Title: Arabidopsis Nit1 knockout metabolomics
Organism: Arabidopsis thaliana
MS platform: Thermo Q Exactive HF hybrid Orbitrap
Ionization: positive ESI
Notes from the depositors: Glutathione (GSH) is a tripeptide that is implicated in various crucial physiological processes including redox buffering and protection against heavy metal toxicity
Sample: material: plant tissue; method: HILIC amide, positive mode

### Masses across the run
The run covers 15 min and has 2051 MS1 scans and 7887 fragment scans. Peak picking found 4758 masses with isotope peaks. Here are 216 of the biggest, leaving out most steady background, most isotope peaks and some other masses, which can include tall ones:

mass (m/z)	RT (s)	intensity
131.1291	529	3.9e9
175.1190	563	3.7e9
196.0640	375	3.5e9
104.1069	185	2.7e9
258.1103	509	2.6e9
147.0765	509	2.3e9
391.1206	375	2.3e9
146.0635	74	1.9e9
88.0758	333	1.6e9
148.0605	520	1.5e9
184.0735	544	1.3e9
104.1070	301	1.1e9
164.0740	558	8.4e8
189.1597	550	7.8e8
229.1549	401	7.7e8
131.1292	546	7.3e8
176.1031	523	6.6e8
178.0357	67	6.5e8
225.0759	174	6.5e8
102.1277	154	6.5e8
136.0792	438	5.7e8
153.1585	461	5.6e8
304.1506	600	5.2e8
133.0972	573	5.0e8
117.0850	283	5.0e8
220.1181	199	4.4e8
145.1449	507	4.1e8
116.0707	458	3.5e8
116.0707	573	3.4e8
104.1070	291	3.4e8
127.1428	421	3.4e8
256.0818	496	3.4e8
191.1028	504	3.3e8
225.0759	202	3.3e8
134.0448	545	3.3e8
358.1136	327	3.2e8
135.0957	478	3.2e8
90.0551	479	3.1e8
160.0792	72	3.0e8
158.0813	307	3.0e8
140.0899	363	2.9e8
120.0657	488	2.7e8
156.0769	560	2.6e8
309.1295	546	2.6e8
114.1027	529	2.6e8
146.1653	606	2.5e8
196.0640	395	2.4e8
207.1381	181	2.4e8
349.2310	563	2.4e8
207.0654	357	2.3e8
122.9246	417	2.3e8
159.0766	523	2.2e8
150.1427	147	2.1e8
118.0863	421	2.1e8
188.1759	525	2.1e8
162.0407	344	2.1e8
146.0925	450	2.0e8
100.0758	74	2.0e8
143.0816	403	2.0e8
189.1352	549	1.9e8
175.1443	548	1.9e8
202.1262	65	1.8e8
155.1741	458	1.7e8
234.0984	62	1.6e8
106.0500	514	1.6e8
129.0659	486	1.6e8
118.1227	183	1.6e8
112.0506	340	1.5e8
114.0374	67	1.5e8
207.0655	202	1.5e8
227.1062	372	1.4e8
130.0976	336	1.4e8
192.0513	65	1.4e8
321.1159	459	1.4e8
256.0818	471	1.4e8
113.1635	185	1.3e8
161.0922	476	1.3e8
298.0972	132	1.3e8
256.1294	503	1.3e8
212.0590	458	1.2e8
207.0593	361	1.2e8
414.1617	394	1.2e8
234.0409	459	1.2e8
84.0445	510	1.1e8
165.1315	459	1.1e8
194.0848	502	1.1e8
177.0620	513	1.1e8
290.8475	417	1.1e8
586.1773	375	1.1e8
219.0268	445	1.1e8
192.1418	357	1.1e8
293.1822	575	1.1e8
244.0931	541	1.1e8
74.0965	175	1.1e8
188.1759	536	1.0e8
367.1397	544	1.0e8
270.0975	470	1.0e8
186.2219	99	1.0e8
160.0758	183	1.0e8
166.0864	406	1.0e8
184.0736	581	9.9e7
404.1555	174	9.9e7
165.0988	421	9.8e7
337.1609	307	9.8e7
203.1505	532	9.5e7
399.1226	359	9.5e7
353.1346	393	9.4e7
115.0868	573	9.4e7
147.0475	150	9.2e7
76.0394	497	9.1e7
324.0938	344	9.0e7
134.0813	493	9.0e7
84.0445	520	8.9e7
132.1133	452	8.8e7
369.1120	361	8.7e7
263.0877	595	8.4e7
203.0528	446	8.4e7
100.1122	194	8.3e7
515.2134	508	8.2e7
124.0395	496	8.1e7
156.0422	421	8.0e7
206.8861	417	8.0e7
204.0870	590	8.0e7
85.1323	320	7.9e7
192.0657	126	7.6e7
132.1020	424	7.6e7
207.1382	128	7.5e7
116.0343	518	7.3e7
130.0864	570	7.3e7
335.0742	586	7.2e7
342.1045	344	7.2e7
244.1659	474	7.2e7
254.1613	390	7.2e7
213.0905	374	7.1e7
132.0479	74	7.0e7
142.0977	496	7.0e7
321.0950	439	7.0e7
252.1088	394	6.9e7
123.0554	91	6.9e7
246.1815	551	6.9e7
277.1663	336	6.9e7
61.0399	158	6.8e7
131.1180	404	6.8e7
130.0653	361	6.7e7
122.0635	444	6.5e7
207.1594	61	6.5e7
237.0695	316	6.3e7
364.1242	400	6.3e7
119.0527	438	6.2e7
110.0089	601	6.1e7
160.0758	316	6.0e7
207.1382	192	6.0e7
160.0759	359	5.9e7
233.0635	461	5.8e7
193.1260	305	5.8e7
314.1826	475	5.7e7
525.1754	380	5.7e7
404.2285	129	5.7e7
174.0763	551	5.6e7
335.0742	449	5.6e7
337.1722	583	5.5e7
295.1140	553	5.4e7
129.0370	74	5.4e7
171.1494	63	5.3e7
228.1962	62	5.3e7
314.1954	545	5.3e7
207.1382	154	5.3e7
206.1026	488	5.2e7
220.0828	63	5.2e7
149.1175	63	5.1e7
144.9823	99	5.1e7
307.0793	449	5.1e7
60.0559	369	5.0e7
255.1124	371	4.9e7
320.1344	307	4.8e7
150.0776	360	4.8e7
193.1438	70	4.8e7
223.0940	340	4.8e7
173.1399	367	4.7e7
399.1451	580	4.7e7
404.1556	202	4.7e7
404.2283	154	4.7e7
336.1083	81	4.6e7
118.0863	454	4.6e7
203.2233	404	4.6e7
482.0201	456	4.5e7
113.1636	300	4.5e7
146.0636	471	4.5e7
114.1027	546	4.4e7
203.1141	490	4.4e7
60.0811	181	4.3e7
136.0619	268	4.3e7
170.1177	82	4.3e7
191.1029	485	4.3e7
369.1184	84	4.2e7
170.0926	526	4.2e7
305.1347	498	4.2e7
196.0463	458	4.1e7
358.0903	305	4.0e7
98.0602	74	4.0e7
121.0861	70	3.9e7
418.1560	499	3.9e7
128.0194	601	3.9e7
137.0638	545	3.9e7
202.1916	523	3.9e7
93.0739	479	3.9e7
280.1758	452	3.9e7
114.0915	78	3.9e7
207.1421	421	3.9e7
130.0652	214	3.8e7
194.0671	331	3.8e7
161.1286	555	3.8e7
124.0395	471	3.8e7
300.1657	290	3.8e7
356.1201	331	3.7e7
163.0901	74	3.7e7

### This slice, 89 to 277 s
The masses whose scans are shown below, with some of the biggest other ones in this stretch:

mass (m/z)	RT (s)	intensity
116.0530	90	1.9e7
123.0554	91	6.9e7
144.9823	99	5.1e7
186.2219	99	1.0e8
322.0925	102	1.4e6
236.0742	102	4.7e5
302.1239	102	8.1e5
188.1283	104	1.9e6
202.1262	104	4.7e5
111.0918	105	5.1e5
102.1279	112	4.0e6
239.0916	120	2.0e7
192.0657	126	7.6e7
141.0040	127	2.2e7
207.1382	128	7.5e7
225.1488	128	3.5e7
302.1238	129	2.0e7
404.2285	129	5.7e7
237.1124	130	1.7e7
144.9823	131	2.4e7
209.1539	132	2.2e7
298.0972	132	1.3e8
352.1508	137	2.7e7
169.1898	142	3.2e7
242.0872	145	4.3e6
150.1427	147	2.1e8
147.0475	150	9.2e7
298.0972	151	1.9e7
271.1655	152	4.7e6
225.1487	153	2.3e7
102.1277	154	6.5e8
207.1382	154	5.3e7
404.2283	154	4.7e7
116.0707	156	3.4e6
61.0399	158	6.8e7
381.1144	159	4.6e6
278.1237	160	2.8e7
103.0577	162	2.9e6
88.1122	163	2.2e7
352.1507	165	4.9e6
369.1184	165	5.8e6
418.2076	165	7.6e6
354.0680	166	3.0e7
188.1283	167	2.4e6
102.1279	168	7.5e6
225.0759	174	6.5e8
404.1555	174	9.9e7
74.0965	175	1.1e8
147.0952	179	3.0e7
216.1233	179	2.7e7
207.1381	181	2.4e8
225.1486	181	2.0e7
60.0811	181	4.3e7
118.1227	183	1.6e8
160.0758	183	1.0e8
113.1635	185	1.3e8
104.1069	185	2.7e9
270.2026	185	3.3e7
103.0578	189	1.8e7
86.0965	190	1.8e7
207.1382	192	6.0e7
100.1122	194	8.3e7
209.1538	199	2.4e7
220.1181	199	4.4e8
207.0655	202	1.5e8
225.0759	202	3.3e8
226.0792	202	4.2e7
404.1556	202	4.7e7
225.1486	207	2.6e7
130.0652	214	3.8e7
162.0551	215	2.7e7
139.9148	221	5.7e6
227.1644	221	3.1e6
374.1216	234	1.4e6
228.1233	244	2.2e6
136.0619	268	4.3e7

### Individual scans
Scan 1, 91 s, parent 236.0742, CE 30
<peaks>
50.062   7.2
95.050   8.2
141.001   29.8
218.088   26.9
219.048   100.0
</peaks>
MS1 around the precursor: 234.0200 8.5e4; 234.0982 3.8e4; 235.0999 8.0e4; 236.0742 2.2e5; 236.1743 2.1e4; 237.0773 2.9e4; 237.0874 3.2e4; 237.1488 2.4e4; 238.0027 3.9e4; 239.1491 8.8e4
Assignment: Ion formula C12H14NO2S+; adduct and structure open.
Fragment ions: 219.048 C12H11O2S+ loss of NH3; 141.001 C6H5O2S+ loss of C6H9N; 95.050 C6H7O+

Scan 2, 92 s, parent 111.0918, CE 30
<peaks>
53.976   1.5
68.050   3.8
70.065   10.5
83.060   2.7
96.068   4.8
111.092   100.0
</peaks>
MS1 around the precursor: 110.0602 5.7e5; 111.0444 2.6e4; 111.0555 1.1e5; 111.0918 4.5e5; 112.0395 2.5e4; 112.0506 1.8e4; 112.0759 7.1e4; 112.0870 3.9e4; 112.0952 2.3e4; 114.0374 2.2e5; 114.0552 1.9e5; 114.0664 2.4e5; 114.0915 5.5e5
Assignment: Ion formula C6H11N2+; adduct and structure open.
Fragment ions: 111.092 C6H11N2+ precursor; 83.060 C4H7N2+ loss of C2H4; 70.065 C4H8N+ loss of C2H3N; 68.050 C4H6N+ loss of C2H5N

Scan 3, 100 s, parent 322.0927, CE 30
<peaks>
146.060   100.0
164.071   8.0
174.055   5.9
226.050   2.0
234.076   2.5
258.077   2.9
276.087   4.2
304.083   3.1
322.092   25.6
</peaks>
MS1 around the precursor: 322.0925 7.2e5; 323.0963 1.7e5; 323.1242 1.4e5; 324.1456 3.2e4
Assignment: Ion formula C15H16NO7+; adduct and structure open.
Structure candidates, most likely first: O=C1OC2C(O)COC2(O)C1(O)Cc1c[nH]c2cccc(O)c12 as [M+H]+ (in silico): 0.08; O=C(OC1=C(CO)N=C2C=CC=CC21)C1OC(O)(CO)C(O)C1O as [M+H-H2O]+: 0.03; none of these: 0.89
Fragment ions: 322.092 C15H16NO7+ precursor; 276.087 C14H14NO5+ loss of CH2O2; 174.055 C10H8NO2+; 164.071 C9H10NO2+; 146.060 C9H8NO+

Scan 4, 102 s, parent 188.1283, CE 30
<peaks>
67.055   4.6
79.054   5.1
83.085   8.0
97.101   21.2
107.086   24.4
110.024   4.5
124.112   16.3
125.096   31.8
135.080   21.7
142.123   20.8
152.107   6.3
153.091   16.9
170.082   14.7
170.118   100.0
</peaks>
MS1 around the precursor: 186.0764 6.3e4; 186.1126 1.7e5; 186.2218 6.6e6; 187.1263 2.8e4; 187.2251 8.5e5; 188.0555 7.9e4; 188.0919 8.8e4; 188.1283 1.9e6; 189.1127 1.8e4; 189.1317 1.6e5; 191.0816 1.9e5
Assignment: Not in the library, but it fragments like Azelaic acid (O=C(O)CCCCCCCC(=O)O) offset by -0.9840 = +HN -O. Likely C9H17NO3, observed as [M+H]+. The formula is firmer than the structure.
Fragment ions: 170.118 C9H16NO2+ loss of H2O; 153.091 C9H13O2+ loss of H2O + NH3; 152.107 C9H14NO+ loss of 2 H2O; 142.123 C8H16NO+ loss of CH2O2; 135.080 C9H11O+ loss of 2 H2O + NH3; 125.096 C8H13O+ loss of CH5NO2; 124.112 C8H14N+ loss of CH2O2 + H2O; 107.086 C8H11+; 97.101 C7H13+ loss of C2H5NO3; 83.085 C6H11+; 79.054 C6H7+; 67.055 C5H7+

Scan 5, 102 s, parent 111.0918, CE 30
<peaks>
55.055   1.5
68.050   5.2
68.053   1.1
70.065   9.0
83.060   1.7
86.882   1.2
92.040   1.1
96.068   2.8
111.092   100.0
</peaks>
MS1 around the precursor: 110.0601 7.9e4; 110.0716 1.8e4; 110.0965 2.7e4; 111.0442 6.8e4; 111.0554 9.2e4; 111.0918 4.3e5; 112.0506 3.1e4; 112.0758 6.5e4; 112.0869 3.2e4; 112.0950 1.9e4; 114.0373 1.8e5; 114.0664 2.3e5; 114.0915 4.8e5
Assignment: Ion formula C6H11N2+; adduct and structure open.
Fragment ions: 111.092 C6H11N2+ precursor; 83.060 C4H7N2+ loss of C2H4; 70.065 C4H8N+ loss of C2H3N; 68.050 C4H6N+ loss of C2H5N; 55.055 C4H7+ loss of C2H4N2

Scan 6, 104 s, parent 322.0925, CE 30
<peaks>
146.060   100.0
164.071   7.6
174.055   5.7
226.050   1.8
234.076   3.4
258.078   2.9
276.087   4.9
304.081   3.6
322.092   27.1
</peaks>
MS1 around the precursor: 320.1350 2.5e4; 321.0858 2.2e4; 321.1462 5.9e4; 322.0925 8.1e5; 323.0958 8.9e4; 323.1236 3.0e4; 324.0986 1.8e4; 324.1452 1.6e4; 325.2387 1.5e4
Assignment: Ion formula C15H16NO7+; adduct and structure open.
Structure candidates, most likely first: O=C1OC2C(O)COC2(O)C1(O)Cc1c[nH]c2cccc(O)c12 as [M+H]+ (in silico): 0.08; O=C(OC1=C(CO)N=C2C=CC=CC21)C1OC(O)(CO)C(O)C1O as [M+H-H2O]+: 0.03; none of these: 0.89
Fragment ions: 322.092 C15H16NO7+ precursor; 276.087 C14H14NO5+ loss of CH2O2; 174.055 C10H8NO2+; 164.071 C9H10NO2+; 146.060 C9H8NO+

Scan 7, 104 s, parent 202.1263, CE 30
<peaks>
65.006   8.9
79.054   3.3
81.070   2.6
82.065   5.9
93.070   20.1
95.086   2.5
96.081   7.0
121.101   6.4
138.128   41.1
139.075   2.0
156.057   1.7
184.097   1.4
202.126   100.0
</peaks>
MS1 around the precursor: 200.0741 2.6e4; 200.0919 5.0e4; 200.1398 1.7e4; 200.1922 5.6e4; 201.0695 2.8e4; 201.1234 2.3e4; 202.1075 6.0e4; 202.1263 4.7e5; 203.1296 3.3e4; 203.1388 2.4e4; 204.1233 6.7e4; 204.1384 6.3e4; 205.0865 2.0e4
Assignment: [M+H]+ of 9-methanesulfinylnonanenitrile (C10H19NOS); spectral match. C(CCCCCCC#N)CS(C)=O.
Fragment ions: 202.126 C10H20NOS+ precursor; 138.128 C9H16N+ from *CCCCCCCCC#N; 121.101 C9H13+; 96.081 C6H10N+ from *CCCCCC#N; 95.086 C7H11+; 93.070 C7H9+; 82.065 C5H8N+ from *CCCCC#N; 81.070 C6H9+; 79.054 C6H7+

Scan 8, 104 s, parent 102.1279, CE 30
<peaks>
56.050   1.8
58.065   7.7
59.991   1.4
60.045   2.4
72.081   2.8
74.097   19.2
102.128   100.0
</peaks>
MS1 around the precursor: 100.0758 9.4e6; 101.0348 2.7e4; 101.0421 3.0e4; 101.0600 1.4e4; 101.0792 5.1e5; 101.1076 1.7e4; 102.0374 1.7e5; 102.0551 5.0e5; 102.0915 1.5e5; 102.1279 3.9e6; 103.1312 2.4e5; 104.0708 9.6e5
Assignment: C6H16N+; most likely C6H15N as [M+H]+. No structure assigned.
Structure candidates for C6H15N [M+H]+, most likely first: Triethylamine, CCN(CC)CC: 0.45; none of these: 0.55
Fragment ions: 102.128 C6H16N+ precursor; 74.097 C4H12N+ loss of C2H4; 72.081 C4H10N+ loss of C2H6; 58.065 C3H8N+ loss of C3H8

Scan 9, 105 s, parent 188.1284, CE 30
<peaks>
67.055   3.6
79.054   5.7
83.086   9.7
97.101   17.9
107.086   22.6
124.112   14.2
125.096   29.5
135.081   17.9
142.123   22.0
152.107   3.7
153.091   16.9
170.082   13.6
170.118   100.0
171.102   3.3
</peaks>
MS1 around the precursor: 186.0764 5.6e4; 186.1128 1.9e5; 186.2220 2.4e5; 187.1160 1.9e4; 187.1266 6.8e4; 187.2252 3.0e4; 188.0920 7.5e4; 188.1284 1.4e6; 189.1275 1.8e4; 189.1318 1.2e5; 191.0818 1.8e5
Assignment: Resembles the [M+H]+ spectrum of Azelaic acid (O=C(O)CCCCCCCC(=O)O, m/z 189.1121); the precursor differs by +HN -O. That gives C9H17NO3 ([M+H]+). The scaffold is a hypothesis.
Fragment ions: 171.102 C9H15O3+ loss of NH3; 170.118 C9H16NO2+ loss of H2O; 153.091 C9H13O2+ loss of H2O + NH3; 152.107 C9H14NO+ loss of 2 H2O; 142.123 C8H16NO+ loss of CH2O2; 135.081 C9H11O+ loss of 2 H2O + NH3; 125.096 C8H13O+ loss of CH5NO2; 124.112 C8H14N+ loss of CH2O2 + H2O; 107.086 C8H11+; 97.101 C7H13+ loss of C2H5NO3; 83.086 C6H11+; 79.054 C6H7+; 67.055 C5H7+

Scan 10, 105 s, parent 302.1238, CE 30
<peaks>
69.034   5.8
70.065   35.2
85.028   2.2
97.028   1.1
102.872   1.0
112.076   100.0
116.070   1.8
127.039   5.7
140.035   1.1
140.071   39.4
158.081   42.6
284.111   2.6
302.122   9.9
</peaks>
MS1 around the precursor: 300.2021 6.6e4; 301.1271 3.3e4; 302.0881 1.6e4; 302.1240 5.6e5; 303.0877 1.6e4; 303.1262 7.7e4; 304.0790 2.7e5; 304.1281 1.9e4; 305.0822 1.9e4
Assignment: Ion formula C13H20NO7+; adduct and structure open.
Fragment ions: 302.122 C13H20NO7+ precursor; 158.081 C7H12NO3+; 140.071 C7H10NO2+; 127.039 C6H7O3+; 112.076 C6H10NO+; 70.065 C4H8N+; 69.034 C4H5O+

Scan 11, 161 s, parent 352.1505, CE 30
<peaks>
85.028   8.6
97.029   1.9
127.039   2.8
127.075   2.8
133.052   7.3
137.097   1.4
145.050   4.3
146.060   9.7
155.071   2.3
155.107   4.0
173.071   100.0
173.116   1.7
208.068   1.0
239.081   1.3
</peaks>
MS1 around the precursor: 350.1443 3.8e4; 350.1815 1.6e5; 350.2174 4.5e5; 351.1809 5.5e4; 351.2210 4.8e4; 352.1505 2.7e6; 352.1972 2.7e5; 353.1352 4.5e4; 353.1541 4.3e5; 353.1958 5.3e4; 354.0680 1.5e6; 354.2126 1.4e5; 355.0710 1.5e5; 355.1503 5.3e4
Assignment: C16H22N3O6+; most likely C16H18N2O6 as [M+NH4]+. No structure assigned.
Structure candidates for C16H18N2O6 [M+NH4]+, most likely first: Cappariloside A, N#CCc1c[nH]c2cccc(OC3OC(CO)C(O)C(O)C3O)c12: 0.23; N#CCc1c[nH]c2cc(OC3OC(CO)C(O)C(O)C3O)ccc12: 0.08; none of these: 0.69
Fragment ions: 173.071 C10H9N2O+; 155.107 C9H15O2+; 146.060 C9H8NO+; 145.050 C6H9O4+; 85.028 C4H5O2+

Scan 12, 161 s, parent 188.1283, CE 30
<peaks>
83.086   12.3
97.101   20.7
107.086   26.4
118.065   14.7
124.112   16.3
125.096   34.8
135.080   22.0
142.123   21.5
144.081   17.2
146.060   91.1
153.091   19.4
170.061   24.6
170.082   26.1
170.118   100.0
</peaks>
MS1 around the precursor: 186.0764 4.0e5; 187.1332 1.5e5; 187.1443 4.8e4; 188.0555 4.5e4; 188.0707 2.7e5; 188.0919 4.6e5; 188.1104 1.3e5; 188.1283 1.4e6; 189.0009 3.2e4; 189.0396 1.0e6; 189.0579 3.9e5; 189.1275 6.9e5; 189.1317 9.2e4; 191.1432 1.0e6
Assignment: C9H18NO3+; most likely C9H17NO3 as [M+H]+. No structure assigned.
Fragment ions: 170.118 C9H16NO2+ loss of H2O; 153.091 C9H13O2+ loss of H2O + NH3; 142.123 C8H16NO+ loss of CH2O2; 135.080 C9H11O+ loss of 2 H2O + NH3; 125.096 C8H13O+ loss of CH5NO2; 124.112 C8H14N+ loss of CH2O2 + H2O; 118.065 C8H8N+; 107.086 C8H11+; 97.101 C7H13+ loss of C2H5NO3; 83.086 C6H11+

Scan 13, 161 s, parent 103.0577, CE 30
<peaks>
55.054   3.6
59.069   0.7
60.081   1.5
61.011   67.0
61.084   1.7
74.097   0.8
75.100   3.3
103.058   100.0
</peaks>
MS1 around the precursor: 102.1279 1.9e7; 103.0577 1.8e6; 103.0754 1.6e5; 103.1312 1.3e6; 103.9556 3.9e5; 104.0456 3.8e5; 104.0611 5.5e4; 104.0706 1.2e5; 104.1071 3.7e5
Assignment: Tentative composition C5H11S+.
Fragment ions: 103.058 C5H11S+ precursor; 61.011 C2H5S+ loss of C3H6; 55.054 C4H7+ loss of CH4S

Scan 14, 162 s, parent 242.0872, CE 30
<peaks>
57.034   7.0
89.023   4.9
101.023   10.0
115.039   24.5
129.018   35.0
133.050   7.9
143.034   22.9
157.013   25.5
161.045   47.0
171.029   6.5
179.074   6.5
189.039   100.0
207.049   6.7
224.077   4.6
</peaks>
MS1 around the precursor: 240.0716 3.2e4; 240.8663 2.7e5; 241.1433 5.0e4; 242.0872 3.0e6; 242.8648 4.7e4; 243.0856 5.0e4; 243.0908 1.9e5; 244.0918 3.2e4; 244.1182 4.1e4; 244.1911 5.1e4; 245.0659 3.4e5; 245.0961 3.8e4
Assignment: C7H16NO8+; most likely C7H12O8 as [M+NH4]+. No structure assigned.
Structure candidates for C7H12O8 [M+NH4]+, most likely first: 2,3,5-trihydroxy-4-methoxyhexanedioic acid, COC(C(O)C(=O)O)C(O)C(O)C(=O)O: 0.07; 3,4,5,6-tetrahydroxy-4-methoxyoxane-2-carboxylic acid, COC1(O)C(O)C(O)OC(C(=O)O)C1O: 0.04; 3,4,5,6-tetrahydroxy-3-methoxyoxane-2-carboxylic acid, COC1(O)C(C(=O)O)OC(O)C(O)C1O: 0.04; 2,3,4-trihydroxy-5-methoxyhexanedioic acid, COC(C(=O)O)C(O)C(O)C(O)C(=O)O (in silico): 0.03; none of these: 0.82
Fragment ions: 224.077 C7H14NO7+ loss of H2O; 207.049 C7H11O7+ loss of H2O + NH3; 189.039 C7H9O6+ loss of 2 H2O + NH3; 171.029 C7H7O5+; 161.045 C6H9O5+; 157.013 C6H5O5+; 143.034 C6H7O4+; 133.050 C5H9O4+; 129.018 C5H5O4+; 115.039 C5H7O3+; 101.023 C4H5O3+; 89.023 C3H5O3+; 57.034 C3H5O+

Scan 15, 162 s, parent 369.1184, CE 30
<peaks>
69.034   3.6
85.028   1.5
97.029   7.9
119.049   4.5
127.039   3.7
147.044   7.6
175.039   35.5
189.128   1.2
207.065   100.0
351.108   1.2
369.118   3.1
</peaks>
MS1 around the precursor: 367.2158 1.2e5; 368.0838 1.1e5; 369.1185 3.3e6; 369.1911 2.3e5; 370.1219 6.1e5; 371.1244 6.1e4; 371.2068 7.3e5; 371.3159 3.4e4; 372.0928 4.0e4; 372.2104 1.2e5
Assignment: Ion formula C17H21O9+; adduct and structure open. Class: Cinnamic acids and derivatives.
Fragment ions: 369.118 C17H21O9+ precursor; 207.065 C11H11O4+; 175.039 C10H7O3+; 147.044 C9H7O2+; 119.049 C8H7O+; 97.029 C5H5O2+

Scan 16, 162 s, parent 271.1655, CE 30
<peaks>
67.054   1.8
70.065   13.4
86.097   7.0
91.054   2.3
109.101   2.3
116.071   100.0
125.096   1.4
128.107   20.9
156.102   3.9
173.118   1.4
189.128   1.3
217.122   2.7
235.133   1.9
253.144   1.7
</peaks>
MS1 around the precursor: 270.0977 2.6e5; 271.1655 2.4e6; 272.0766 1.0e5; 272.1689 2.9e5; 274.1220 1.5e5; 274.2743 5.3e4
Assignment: C13H23N2O4+; most likely C13H22N2O4 as [M+H]+. No structure assigned. Class: Carboxylic acids and derivatives.
Structure candidates for C13H22N2O4 [M+H]+, most likely first: CC(=O)NC(CC(C)C)C(=O)N1CCCC1C(=O)O: 0.10; CCC(C)C(NC(C)=O)C(=O)N1CCCC1C(=O)O (in silico): 0.07; none of these: 0.83
Fragment ions: 128.107 C7H14NO+; 116.071 C5H10NO2+; 86.097 C5H12N+; 70.065 C4H8N+

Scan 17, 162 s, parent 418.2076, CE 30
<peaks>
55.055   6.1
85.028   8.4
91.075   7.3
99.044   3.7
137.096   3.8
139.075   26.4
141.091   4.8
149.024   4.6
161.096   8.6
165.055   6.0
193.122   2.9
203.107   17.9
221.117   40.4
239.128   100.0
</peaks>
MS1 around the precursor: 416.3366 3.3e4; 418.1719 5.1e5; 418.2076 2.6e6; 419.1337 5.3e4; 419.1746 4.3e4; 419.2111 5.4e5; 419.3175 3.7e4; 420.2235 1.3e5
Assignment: C19H32NO9+; most likely C19H28O9 as [M+NH4]+. No structure assigned.
Structure candidates for C19H28O9 [M+NH4]+, most likely first: CC(=O)C=CC12OC1(C)C(=O)C(OC1OC(CO)C(O)C(O)C1O)CC2(C)C: 0.21; Hexose +, CC1=CC(=O)CC(C)(C)C1(O)C=CC(=O)COC1OC(CO)C(O)C(O)C1O: 0.08; CC(=O)C=CC12OC1(C)C(OC1OC(CO)C(O)C(O)C1O)C(=O)CC2(C)C (in silico): 0.06; none of these: 0.65
Fragment ions: 239.128 C13H19O4+; 221.117 C13H17O3+; 203.107 C13H15O2+; 165.055 C9H9O3+; 161.096 C11H13O+; 149.024 C8H5O3+; 141.091 C8H13O2+; 139.075 C8H11O2+; 91.075 C4H11O2+; 85.028 C4H5O2+; 55.055 C4H7+

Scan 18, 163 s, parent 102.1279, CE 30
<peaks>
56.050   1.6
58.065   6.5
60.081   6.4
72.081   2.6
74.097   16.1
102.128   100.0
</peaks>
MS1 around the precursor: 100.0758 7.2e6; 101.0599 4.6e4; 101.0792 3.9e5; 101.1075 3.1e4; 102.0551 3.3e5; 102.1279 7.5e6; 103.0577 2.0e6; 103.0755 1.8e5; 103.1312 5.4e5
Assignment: C6H16N+; most likely C6H15N as [M+H]+. No structure assigned. Class: Organonitrogen compounds.
Structure candidates for C6H15N [M+H]+, most likely first: Triethylamine, CCN(CC)CC: 0.45; none of these: 0.55
Fragment ions: 102.128 C6H16N+ precursor; 74.097 C4H12N+ loss of C2H4; 72.081 C4H10N+ loss of C2H6; 60.081 C3H10N+ loss of C3H6; 58.065 C3H8N+ loss of C3H8

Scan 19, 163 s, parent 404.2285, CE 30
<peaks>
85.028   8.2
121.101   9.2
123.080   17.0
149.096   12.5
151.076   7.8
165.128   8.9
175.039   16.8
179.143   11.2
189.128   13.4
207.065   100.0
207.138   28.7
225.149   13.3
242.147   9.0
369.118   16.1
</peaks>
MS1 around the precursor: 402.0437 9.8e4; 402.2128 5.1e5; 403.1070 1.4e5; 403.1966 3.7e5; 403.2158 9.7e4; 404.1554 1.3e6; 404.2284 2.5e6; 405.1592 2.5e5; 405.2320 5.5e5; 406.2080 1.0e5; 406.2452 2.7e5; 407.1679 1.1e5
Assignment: C19H34NO8+; most likely C19H30O8 as [M+NH4]+. No structure assigned.
Structure candidates for C19H30O8 [M+NH4]+, most likely first: CC(=O)C=CC12OC1(C)CC(OC1OC(CO)C(O)C(O)C1O)CC2(C)C: 0.08; Sonchuionoside C, CC(=O)C=CC1=C(C)C(O)C(OC2OC(CO)C(O)C(O)C2O)CC1(C)C: 0.03; none of these: 0.89
Fragment ions: 225.149 C13H21O3+; 207.138 C13H19O2+; 207.065 C11H11O4+; 189.128 C13H17O+; 179.143 C12H19O+; 175.039 C10H7O3+; 165.128 C11H17O+; 151.076 C9H11O2+; 149.096 C10H13O+; 123.080 C8H11O+; 121.101 C9H13+; 85.028 C4H5O2+

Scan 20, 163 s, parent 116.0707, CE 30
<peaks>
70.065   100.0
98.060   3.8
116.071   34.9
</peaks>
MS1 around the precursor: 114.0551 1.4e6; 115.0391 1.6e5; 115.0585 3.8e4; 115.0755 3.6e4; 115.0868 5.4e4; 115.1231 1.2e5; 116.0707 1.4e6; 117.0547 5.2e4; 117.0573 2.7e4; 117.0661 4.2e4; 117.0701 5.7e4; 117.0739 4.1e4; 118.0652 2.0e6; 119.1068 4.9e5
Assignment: Ion formula C5H10NO2+; adduct and structure open. Class: Carboxylic acids and derivatives. Possibly formed in the source.
Fragment ions: 116.071 C5H10NO2+ precursor; 70.065 C4H8N+ loss of CH2O2

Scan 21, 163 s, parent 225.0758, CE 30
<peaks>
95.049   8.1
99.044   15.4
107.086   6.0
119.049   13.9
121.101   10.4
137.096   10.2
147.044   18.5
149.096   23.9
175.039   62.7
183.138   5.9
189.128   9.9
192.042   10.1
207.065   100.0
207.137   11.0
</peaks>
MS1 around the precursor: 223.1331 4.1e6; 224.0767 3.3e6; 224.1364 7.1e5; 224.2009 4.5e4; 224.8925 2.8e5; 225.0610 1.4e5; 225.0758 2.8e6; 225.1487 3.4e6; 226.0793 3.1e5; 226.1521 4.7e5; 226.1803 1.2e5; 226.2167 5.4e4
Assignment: [M+H]+ of C11H12O5. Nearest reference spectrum Sinapic acid, COc1cc(C=CC(=O)O)cc(OC)c1O; the fit is partial, so an isomer is as likely.
Fragment ions: 207.065 C11H11O4+ loss of H2O; 192.042 C10H8O4+•; 175.039 C10H7O3+; 147.044 C9H7O2+ loss of C2H6O3; 119.049 C8H7O+

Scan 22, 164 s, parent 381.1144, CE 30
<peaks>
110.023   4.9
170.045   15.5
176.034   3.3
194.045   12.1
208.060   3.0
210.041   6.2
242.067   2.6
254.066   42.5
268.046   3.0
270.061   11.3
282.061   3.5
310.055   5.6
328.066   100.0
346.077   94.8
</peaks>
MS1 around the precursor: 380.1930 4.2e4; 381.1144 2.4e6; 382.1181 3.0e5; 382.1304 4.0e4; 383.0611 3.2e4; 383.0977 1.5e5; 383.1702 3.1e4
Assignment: C13H21N2O11+; most likely C13H17NO11 as [M+NH4]+. No structure assigned.
Fragment ions: 346.077 C13H16NO10+ loss of H2O + NH3; 328.066 C13H14NO9+ loss of 2 H2O + NH3; 270.061 C11H12NO7+; 254.066 C11H12NO6+; 194.045 C9H8NO4+; 170.045 C7H8NO4+; 110.023 C5H4NO2+

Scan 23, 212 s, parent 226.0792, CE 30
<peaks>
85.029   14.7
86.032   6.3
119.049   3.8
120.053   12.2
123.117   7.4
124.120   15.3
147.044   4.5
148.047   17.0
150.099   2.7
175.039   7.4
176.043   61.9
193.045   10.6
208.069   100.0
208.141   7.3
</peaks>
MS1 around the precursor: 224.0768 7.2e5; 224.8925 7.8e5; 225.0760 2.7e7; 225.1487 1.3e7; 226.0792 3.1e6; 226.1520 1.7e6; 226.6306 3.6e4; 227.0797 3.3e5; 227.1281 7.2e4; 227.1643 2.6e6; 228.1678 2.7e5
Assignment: Ion formula C11H13O5+; adduct and structure open. What was isolated is the M+1 isotope of that ion.

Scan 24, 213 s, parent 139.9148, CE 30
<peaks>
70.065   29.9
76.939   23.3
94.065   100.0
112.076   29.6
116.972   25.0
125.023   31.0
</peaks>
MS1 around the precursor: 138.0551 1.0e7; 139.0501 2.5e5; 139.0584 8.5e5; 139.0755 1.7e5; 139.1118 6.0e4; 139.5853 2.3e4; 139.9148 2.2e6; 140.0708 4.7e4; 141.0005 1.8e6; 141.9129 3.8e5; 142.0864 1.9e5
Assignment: No confident formula. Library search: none.

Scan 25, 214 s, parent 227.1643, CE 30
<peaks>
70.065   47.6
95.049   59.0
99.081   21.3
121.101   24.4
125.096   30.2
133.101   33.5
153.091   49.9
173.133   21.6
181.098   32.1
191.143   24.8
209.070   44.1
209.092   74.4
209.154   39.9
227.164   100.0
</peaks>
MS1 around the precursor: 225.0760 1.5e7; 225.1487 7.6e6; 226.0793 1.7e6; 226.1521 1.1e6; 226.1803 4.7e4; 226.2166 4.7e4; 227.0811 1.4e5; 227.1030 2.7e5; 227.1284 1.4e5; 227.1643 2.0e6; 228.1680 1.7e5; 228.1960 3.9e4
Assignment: Neutral losses: H2O to 209.154, 2 H2O to 191.143, 3 H2O to 173.133. Fragments with one fitting formula: 153.091 C9H13O2+, 125.096 C8H13O+, 121.101 C9H13+, 99.081 C6H11O+, 95.049 C6H7O+. No confident formula. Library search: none.

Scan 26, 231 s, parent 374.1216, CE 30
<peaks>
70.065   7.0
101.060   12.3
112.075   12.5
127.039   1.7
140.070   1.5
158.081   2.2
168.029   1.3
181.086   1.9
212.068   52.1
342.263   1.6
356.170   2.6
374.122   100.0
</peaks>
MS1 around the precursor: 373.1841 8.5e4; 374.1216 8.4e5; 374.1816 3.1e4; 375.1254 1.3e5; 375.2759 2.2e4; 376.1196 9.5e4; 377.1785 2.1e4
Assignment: C14H25KNO8+; most likely C14H25NO8 as [M+K]+. No structure assigned. This ion alone may not settle the call.
Fragment ions: 374.122 C14H25KNO8+ precursor; 212.068 C8H15KNO3+; 158.081 C7H12NO3+; 112.075 C6H10NO+; 101.060 C5H9O2+; 70.065 C4H8N+

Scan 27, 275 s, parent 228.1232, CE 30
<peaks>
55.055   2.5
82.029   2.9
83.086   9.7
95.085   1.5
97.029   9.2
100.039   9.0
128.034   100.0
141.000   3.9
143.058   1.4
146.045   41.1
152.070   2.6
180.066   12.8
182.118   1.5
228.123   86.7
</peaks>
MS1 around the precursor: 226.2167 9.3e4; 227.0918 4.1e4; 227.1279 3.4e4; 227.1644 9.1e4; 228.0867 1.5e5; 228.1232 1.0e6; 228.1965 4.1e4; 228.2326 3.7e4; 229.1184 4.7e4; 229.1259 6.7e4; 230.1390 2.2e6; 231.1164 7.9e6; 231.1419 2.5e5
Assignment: Ion formula C11H18NO4+; adduct and structure open.
Fragment ions: 228.123 C11H18NO4+ precursor; 180.066 C9H10NO3+; 146.045 C5H8NO4+ loss of C6H10; 128.034 C5H6NO3+; 100.039 C4H6NO2+; 97.029 C5H5O2+; 83.086 C6H11+

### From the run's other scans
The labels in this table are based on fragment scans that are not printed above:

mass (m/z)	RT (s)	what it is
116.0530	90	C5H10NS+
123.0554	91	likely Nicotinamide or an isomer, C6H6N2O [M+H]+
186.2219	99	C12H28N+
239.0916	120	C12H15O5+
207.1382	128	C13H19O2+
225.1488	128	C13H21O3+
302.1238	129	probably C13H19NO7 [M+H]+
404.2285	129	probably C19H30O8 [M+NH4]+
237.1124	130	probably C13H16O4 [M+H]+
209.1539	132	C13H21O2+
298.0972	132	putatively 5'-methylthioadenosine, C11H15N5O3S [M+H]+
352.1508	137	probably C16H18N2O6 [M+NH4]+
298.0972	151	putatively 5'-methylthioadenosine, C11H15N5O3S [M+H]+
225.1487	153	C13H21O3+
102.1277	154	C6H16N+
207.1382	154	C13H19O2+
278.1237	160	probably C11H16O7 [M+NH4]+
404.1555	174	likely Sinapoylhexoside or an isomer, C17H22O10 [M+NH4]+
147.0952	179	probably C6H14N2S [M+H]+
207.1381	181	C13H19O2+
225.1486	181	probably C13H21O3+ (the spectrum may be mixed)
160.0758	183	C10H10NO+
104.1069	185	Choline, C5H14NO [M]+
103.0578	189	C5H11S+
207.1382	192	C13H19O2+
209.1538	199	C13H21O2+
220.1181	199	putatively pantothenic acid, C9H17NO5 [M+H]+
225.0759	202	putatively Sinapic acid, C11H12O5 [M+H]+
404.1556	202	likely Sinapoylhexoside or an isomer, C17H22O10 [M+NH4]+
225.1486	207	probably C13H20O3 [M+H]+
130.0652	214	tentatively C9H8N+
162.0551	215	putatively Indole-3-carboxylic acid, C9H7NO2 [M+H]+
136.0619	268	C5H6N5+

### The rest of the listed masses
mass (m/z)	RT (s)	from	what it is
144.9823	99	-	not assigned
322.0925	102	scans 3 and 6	C15H16NO7+
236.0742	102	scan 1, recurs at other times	C12H14NO2S+ (perhaps background, or a peak's tail)
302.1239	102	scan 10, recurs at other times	C13H20NO7+ (perhaps background, or a peak's tail)
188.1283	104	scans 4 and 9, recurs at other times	probably C9H17NO3 [M+H]+ (perhaps background, or a peak's tail)
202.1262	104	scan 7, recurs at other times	putatively 9-methanesulfinylnonanenitrile, C10H19NOS [M+H]+ (perhaps background, or a peak's tail)
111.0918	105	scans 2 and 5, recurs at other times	C6H11N2+ (perhaps background, or a peak's tail)
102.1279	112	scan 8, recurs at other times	probably C6H15N [M+H]+ (perhaps background, or a peak's tail)
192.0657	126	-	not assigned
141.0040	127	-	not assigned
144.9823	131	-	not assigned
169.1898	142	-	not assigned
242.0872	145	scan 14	probably C7H12O8 [M+NH4]+
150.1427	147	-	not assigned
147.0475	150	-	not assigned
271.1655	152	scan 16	probably C13H22N2O4 [M+H]+
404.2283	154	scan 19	probably C19H30O8 [M+NH4]+
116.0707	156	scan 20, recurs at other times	C5H10NO2+ (perhaps background, or a peak's tail)
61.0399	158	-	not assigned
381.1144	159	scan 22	probably C13H17NO11 [M+NH4]+
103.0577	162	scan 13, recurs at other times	tentatively C5H11S+ (perhaps background, or a peak's tail)
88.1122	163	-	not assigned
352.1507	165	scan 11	probably C16H18N2O6 [M+NH4]+
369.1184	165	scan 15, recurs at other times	C17H21O9+ (perhaps background, or a peak's tail)
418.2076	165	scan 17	probably C19H28O9 [M+NH4]+
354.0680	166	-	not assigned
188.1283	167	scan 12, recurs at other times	probably C9H17NO3 [M+H]+ (perhaps background, or a peak's tail)
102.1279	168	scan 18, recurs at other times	probably C6H15N [M+H]+ (perhaps background, or a peak's tail)
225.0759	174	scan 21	tentatively Sinapic acid or an isomer, C11H12O5 [M+H]+
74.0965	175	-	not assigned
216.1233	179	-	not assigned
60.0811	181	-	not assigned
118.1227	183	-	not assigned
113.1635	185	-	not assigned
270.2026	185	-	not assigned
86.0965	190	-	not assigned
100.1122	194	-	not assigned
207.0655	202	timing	probably [M+H-H2O]+ of the molecule that gives 225.0759 (putatively Sinapic acid)
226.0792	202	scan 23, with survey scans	probably an isotope peak of 225.0759
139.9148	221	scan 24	not assigned
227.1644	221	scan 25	not assigned
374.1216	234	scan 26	probably C14H25NO8 [M+K]+
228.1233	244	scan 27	C11H18NO4+

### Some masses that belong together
- At 202 s, 2 masses probably come from one molecule, putatively Sinapic acid (C11H12O5): 225.0759 [M+H]+ and 207.0655 [M+H-H2O]+.